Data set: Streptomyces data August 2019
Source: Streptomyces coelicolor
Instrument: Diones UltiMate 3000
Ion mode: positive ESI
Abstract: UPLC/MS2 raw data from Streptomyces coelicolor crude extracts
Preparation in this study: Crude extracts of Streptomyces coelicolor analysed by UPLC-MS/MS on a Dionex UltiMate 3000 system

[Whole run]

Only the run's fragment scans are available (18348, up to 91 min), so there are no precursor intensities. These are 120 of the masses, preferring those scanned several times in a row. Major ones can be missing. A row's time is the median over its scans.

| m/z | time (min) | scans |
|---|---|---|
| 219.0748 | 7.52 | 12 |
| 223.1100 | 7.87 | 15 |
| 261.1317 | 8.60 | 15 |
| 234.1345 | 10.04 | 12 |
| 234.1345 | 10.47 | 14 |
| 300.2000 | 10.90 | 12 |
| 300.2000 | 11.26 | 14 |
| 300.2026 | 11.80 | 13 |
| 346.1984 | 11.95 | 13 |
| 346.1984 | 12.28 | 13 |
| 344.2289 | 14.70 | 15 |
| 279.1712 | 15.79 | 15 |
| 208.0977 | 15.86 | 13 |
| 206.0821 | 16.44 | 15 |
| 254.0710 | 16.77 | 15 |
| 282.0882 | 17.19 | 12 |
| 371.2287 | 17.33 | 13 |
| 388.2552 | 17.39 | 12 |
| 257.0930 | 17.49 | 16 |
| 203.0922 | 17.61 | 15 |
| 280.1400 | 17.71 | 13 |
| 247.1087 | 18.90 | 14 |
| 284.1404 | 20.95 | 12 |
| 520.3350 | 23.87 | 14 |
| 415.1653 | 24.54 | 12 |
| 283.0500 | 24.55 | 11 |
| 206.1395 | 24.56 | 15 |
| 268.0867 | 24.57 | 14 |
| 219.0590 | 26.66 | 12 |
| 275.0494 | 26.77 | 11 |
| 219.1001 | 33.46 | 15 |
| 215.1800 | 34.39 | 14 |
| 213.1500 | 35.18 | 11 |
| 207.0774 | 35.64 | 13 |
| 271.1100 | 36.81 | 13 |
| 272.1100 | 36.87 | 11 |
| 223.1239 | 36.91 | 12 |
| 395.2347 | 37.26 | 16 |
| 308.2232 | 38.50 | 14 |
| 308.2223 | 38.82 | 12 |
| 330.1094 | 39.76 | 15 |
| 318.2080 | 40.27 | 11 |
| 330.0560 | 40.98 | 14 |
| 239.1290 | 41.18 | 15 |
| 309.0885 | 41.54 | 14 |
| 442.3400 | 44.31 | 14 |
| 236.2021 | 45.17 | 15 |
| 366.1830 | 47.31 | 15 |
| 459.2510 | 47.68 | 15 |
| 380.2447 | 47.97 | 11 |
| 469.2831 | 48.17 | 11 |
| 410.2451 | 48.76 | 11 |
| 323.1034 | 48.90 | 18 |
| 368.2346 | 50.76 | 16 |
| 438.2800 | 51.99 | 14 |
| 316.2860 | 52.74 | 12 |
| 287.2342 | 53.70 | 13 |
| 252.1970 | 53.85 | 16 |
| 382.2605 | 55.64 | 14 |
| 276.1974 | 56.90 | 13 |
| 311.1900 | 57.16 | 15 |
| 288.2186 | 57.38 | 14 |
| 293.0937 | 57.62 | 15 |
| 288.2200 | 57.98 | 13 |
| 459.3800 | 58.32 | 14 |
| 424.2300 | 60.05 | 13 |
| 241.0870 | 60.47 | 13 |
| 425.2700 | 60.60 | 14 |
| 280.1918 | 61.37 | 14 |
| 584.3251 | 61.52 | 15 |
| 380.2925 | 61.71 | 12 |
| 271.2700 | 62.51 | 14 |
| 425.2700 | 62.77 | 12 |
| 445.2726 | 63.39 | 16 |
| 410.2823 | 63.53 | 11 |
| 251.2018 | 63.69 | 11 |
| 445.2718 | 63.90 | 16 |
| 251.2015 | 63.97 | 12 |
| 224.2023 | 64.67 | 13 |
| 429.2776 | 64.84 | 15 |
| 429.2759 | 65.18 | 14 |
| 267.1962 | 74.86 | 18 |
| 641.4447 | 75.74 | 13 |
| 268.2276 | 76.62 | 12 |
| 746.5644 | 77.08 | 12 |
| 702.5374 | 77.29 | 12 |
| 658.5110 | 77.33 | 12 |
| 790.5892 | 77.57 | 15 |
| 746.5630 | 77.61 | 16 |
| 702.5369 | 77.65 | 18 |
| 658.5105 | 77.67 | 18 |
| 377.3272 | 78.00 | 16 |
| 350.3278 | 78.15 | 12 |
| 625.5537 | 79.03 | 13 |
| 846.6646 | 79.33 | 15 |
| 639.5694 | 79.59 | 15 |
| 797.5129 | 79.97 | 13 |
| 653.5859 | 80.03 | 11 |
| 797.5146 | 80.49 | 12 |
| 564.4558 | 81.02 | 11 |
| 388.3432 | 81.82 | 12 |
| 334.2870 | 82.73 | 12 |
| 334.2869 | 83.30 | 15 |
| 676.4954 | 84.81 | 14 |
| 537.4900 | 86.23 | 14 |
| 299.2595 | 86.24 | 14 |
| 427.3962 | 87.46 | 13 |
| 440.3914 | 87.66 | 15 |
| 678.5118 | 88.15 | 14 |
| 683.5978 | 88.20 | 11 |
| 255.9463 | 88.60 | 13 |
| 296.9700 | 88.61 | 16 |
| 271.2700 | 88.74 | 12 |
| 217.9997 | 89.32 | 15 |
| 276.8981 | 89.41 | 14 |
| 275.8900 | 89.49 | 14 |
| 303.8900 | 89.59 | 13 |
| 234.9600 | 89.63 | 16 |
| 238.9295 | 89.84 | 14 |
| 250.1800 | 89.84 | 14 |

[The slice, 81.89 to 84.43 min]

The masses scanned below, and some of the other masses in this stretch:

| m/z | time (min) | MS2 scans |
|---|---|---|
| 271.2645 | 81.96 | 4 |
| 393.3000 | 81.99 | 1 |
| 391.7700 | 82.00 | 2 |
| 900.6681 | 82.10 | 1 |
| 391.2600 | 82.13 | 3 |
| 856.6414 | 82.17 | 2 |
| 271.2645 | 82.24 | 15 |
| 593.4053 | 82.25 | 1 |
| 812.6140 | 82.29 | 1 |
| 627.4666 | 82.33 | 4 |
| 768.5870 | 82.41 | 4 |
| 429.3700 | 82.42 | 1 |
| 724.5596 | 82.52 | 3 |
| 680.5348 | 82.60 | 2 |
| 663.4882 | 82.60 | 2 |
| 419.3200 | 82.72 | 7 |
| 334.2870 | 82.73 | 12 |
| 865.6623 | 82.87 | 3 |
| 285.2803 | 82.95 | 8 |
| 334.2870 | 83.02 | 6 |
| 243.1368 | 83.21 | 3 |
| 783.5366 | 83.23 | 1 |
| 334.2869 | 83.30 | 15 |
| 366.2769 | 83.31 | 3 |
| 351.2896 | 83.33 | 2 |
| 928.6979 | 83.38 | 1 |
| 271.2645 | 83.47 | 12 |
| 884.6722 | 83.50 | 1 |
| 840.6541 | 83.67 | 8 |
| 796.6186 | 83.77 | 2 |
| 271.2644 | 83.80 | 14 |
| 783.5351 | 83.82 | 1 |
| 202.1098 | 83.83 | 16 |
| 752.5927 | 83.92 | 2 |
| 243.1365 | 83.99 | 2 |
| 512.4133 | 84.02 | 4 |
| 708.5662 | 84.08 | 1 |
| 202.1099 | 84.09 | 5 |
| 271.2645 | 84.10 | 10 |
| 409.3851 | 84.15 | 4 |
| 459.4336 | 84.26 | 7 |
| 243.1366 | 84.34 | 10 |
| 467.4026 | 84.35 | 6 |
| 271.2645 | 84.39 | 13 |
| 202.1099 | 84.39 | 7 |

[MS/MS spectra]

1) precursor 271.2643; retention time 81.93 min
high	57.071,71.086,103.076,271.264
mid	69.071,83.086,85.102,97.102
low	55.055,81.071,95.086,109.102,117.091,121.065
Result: C17H35O2+; most likely C17H34O2 as [M+H]+. No structure assigned. Estimated probability 0.96.
Chance of each structure for C17H34O2 [M+H]+:
  Methyl hexadecanoate, CCCCCCCCCCCCCCCC(=O)OC (0.37)
  not listed (0.63)
Peak assignments:
  271.264 precursor
  117.091 C6H13O2+
  109.102 C8H13+
  103.076 C5H11O2+
  97.102 C7H13+
  95.086 C7H11+
  85.102 C6H13+
  83.086 C6H11+
  81.071 C6H9+
  71.086 C5H11+
  69.071 C5H9+
  57.071 C4H9+
  55.055 C4H7+

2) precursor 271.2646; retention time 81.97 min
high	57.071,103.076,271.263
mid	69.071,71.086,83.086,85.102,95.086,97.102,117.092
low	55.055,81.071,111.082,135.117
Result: C17H35O2+; most likely C17H34O2 as [M+H]+. No structure assigned. Estimated probability 0.96. Class: Fatty Acyls.
Chance of each structure for C17H34O2 [M+H]+:
  Methyl hexadecanoate, CCCCCCCCCCCCCCCC(=O)OC (0.37)
  not listed (0.63)
Peak assignments:
  271.263 precursor
  135.117 C10H15+
  117.092 C6H13O2+
  111.082 C7H11O+
  103.076 C5H11O2+
  97.102 C7H13+
  95.086 C7H11+
  85.102 C6H13+
  83.086 C6H11+
  81.071 C6H9+
  71.086 C5H11+
  69.071 C5H9+
  57.071 C4H9+
  55.055 C4H7+

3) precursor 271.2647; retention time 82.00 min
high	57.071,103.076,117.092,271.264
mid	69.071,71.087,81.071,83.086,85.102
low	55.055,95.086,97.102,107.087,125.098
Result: C17H35O2+; most likely C17H34O2 as [M+H]+. No structure assigned. Estimated probability 0.95. Class: Fatty Acyls.
Chance of each structure for C17H34O2 [M+H]+:
  Methyl hexadecanoate, CCCCCCCCCCCCCCCC(=O)OC (0.37)
  not listed (0.63)
Peak assignments:
  271.264 precursor
  125.098 C8H13O+
  117.092 C6H13O2+
  107.087 C8H11+
  103.076 C5H11O2+
  97.102 C7H13+
  95.086 C7H11+
  85.102 C6H13+
  83.086 C6H11+
  81.071 C6H9+
  71.087 C5H11+
  69.071 C5H9+
  57.071 C4H9+
  55.055 C4H7+

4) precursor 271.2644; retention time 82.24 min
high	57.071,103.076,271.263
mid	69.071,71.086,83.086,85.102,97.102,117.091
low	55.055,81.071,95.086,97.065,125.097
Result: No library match. No formula scored well. Small ions: 117.091 C6H13O2+, 103.076 C5H11O2+, 97.102 C7H13+, 85.102 C6H13+, 83.086 C6H11+, 71.086 C5H11+, 69.071 C5H9+.

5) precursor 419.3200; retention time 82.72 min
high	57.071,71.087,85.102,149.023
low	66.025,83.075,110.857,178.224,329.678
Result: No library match. No formula scored well. Small ions: 85.102 C6H13+, 71.087 C5H11+.

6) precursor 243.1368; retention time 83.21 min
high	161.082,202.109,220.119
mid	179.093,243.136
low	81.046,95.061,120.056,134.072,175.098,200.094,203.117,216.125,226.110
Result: Ion formula C12H15N6+; adduct and structure open. This ion alone may not settle the call.

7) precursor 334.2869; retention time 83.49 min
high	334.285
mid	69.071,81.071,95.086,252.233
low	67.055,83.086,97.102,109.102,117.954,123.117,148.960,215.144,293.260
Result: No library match. Ranked ion formulas (unconfirmed): C20H36N3O+ 0.86. Top candidate: [M+H]+ of C20H35N3O. If C20H36N3O+: peaks explained: 293.260 C18H33N2O+, 252.233 C16H30NO+, 123.117 C9H15+, 109.102 C8H13+, 97.102 C7H13+, 95.086 C7H11+, 83.086 C6H11+, 81.071 C6H9+, 69.071 C5H9+, 67.055 C5H7+.

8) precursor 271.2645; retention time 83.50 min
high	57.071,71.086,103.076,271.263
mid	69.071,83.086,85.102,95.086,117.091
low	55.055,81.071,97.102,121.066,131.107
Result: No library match. No formula scored well. Small ions: 131.107 C7H15O2+, 117.091 C6H13O2+, 103.076 C5H11O2+, 97.102 C7H13+, 85.102 C6H13+, 83.086 C6H11+, 71.086 C5H11+, 69.071 C5H9+.

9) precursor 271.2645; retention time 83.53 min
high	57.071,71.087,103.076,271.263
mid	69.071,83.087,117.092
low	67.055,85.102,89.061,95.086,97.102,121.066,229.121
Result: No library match. No formula scored well. Small ions: 117.092 C6H13O2+, 103.076 C5H11O2+, 97.102 C7H13+, 89.061 C4H9O2+, 85.102 C6H13+, 71.087 C5H11+.

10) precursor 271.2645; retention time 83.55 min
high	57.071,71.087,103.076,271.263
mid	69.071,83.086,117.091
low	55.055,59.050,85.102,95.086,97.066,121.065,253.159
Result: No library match. No formula scored well. Small ions: 103.076 C5H11O2+, 85.102 C6H13+, 83.086 C6H11+, 71.087 C5H11+, 69.071 C5H9+, 59.050 C3H7O+.

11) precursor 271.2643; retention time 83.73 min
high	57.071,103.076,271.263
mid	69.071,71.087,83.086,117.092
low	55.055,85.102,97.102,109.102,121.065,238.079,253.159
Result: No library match. No formula scored well. Small ions: 117.092 C6H13O2+, 103.076 C5H11O2+, 97.102 C7H13+, 85.102 C6H13+, 83.086 C6H11+, 71.087 C5H11+, 69.071 C5H9+.

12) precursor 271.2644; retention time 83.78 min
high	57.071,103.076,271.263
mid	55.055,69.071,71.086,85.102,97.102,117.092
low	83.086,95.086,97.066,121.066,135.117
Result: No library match. No formula scored well. Small ions: 117.092 C6H13O2+, 103.076 C5H11O2+, 97.102 C7H13+, 85.102 C6H13+, 83.086 C6H11+, 71.086 C5H11+, 69.071 C5H9+, 55.055 C4H7+.

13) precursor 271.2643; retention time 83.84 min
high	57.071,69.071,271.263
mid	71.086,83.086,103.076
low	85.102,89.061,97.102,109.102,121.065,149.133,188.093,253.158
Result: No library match. No formula scored well. Small ions: 103.076 C5H11O2+, 97.102 C7H13+, 89.061 C4H9O2+, 85.102 C6H13+, 83.086 C6H11+, 71.086 C5H11+, 69.071 C5H9+.

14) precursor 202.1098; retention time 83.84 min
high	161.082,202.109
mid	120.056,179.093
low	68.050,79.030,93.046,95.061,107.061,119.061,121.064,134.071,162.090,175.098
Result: Ion formula C10H12N5+; adduct and structure open. This scan alone may not settle the call. Estimated probability 0.98.
Peak assignments:
  202.109 precursor
  161.082 C8H9N4+
  120.056 C6H6N3+
  79.030 C4H3N2+

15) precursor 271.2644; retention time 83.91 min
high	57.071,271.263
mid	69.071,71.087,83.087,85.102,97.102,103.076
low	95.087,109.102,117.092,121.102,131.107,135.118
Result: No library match. No formula scored well. Small ions: 117.092 C6H13O2+, 103.076 C5H11O2+, 97.102 C7H13+, 85.102 C6H13+, 83.087 C6H11+.

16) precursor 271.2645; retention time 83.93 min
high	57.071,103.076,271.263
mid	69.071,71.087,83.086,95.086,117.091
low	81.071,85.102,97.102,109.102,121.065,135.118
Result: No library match. No formula scored well. Small ions: 117.091 C6H13O2+, 103.076 C5H11O2+, 97.102 C7H13+, 85.102 C6H13+, 83.086 C6H11+, 69.071 C5H9+.

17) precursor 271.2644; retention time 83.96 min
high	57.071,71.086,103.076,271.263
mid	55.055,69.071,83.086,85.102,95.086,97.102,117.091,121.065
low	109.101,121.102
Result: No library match. No formula scored well. Small ions: 103.076 C5H11O2+, 97.102 C7H13+, 85.102 C6H13+, 83.086 C6H11+, 71.086 C5H11+.

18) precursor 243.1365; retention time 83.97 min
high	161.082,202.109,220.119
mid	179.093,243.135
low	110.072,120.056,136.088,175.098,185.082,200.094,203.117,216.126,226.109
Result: Ion formula C12H15N6+; adduct and structure open. This ion alone may not settle the call.

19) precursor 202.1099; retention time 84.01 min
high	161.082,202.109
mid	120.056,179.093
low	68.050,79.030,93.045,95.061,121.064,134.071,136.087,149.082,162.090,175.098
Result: Ion formula probably C10H12N5+. This scan alone may not settle the call. Estimated probability 0.90.
Peak assignments:
  202.109 precursor
  161.082 C8H9N4+
  134.071 C7H8N3+
  120.056 C6H6N3+
  79.030 C4H3N2+

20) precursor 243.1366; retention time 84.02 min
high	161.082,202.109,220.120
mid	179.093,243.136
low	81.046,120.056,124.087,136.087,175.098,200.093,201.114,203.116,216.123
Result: Ion formula C12H15N6+; adduct and structure open. This ion alone may not settle the call.

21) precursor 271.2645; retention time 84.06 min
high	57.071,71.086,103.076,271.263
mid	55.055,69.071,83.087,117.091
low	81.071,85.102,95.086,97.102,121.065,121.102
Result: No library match. No formula scored well. Small ions: 103.076 C5H11O2+, 97.102 C7H13+, 85.102 C6H13+, 83.087 C6H11+, 71.086 C5H11+, 69.071 C5H9+.

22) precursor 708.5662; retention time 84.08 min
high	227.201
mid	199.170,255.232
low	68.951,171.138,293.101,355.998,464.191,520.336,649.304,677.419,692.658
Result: C38H78NO10+; most likely C38H74O10 as [M+NH4]+. No structure assigned.

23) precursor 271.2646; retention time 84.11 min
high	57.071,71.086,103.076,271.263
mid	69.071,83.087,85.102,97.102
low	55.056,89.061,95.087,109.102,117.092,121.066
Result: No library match. No formula scored well. Small ions: 117.092 C6H13O2+, 103.076 C5H11O2+, 97.102 C7H13+, 89.061 C4H9O2+, 85.102 C6H13+, 83.087 C6H11+, 71.086 C5H11+.

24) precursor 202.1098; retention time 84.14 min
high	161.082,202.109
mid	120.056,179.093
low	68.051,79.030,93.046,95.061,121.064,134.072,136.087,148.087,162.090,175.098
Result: Ion formula C10H12N5+; adduct and structure open. This scan alone may not settle the call. Estimated probability 0.93.
Peak assignments:
  202.109 precursor
  161.082 C8H9N4+
  120.056 C6H6N3+
  79.030 C4H3N2+

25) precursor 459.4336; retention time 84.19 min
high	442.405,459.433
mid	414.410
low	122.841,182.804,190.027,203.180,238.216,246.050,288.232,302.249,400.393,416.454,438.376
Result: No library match. Ranked ion formulas (unconfirmed): C30H55N2O+ 0.95. Top candidate: [M+H]+ of C30H54N2O. If C30H55N2O+: fragments: 442.405 C30H52NO+, 302.249 C20H32NO+.

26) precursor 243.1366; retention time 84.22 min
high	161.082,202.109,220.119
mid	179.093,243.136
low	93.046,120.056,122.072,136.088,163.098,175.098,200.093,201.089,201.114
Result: Ion formula C12H15N6+; adduct and structure open. This ion alone may not settle the call.

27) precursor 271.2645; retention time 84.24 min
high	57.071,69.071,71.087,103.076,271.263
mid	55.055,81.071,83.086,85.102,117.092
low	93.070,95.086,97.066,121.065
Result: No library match. No formula scored well. Small ions: 117.092 C6H13O2+, 103.076 C5H11O2+, 85.102 C6H13+, 83.086 C6H11+, 71.087 C5H11+, 69.071 C5H9+, 55.055 C4H7+.

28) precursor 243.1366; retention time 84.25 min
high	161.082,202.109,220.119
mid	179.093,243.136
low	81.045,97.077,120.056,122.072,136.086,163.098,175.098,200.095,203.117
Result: Ion formula C12H15N6+; adduct and structure open. This ion alone may not settle the call.

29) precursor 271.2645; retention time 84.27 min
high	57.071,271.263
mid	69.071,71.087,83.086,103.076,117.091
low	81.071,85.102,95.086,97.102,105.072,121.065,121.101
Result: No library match. No formula scored well. Small ions: 103.076 C5H11O2+, 97.102 C7H13+, 85.102 C6H13+, 83.086 C6H11+, 71.087 C5H11+, 69.071 C5H9+.

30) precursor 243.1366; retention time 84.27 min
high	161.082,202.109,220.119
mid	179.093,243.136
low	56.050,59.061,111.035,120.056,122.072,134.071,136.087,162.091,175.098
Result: Ion formula C12H15N6+; adduct and structure open. This ion alone may not settle the call.

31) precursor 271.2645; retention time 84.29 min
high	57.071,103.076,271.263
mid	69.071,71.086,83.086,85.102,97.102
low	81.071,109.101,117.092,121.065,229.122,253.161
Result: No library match. No formula scored well. Small ions: 117.092 C6H13O2+, 103.076 C5H11O2+, 97.102 C7H13+, 85.102 C6H13+, 83.086 C6H11+, 71.086 C5H11+, 69.071 C5H9+.

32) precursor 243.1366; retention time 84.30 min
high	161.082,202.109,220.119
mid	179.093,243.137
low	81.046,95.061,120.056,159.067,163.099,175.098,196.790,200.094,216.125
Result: Ion formula C12H15N6+; adduct and structure open. This ion alone may not settle the call.

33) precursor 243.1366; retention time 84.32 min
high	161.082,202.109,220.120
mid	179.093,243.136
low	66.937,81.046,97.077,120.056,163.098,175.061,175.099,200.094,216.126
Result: Ion formula C12H15N6+; adduct and structure open. This ion alone may not settle the call.

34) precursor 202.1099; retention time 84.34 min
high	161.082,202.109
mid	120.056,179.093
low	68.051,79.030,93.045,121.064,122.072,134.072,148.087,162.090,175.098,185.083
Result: Ion formula C10H12N5+; adduct and structure open. This scan alone may not settle the call. Estimated probability 0.97.
Peak assignments:
  202.109 precursor
  161.082 C8H9N4+
  120.056 C6H6N3+

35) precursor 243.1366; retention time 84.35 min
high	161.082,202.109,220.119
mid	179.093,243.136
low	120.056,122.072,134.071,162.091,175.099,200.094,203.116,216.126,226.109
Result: Ion formula C12H15N6+; adduct and structure open. This ion alone may not settle the call.

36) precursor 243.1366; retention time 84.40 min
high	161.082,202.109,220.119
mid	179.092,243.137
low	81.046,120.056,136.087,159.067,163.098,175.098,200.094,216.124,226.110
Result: Ion formula C12H15N6+; adduct and structure open. This ion alone may not settle the call.

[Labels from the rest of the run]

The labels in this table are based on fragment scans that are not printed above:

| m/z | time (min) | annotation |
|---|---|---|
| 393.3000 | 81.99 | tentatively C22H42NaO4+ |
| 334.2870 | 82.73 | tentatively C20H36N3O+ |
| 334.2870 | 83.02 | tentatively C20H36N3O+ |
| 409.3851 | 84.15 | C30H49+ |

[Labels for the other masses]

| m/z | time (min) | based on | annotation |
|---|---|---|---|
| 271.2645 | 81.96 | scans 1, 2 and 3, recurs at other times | probably C17H34O2 [M+H]+ (perhaps background, or a peak's tail) |
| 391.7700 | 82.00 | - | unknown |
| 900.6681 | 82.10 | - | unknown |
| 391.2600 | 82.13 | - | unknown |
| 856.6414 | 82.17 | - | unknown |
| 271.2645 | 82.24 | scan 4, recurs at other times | unknown (perhaps background, or a peak's tail) |
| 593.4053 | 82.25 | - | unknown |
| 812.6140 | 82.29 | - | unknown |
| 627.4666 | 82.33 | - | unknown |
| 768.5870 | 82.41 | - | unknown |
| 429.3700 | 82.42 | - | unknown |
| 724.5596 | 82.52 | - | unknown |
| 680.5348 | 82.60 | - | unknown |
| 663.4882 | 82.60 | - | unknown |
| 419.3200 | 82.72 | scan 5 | unknown |
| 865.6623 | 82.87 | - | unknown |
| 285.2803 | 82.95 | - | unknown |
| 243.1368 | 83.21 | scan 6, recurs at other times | probably C12H15N6+ (perhaps background, or a peak's tail) |
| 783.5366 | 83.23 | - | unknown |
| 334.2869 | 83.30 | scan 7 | unknown |
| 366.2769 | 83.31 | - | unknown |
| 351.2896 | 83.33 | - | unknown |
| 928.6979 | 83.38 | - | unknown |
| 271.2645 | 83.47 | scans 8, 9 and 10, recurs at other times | unknown (perhaps background, or a peak's tail) |
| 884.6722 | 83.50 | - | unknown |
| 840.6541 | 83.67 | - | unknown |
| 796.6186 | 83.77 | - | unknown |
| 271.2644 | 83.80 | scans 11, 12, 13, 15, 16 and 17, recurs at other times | unknown (perhaps background, or a peak's tail) |
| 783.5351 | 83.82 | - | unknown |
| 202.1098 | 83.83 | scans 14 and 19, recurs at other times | probably C10H12N5+ (perhaps background, or a peak's tail) |
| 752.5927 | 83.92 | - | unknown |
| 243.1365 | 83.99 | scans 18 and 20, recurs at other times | probably C12H15N6+ (perhaps background, or a peak's tail) |
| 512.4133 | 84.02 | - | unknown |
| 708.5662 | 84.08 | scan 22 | probably C38H74O10 [M+NH4]+ |
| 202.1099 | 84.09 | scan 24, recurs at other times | probably C10H12N5+ (perhaps background, or a peak's tail) |
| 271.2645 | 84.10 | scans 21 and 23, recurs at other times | unknown (perhaps background, or a peak's tail) |
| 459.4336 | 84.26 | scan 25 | unknown |
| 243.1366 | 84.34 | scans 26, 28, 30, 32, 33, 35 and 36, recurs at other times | probably C12H15N6+ (perhaps background, or a peak's tail) |
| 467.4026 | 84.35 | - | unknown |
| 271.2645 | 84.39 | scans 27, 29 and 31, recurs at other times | unknown (perhaps background, or a peak's tail) |
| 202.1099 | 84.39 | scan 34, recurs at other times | probably C10H12N5+ (perhaps background, or a peak's tail) |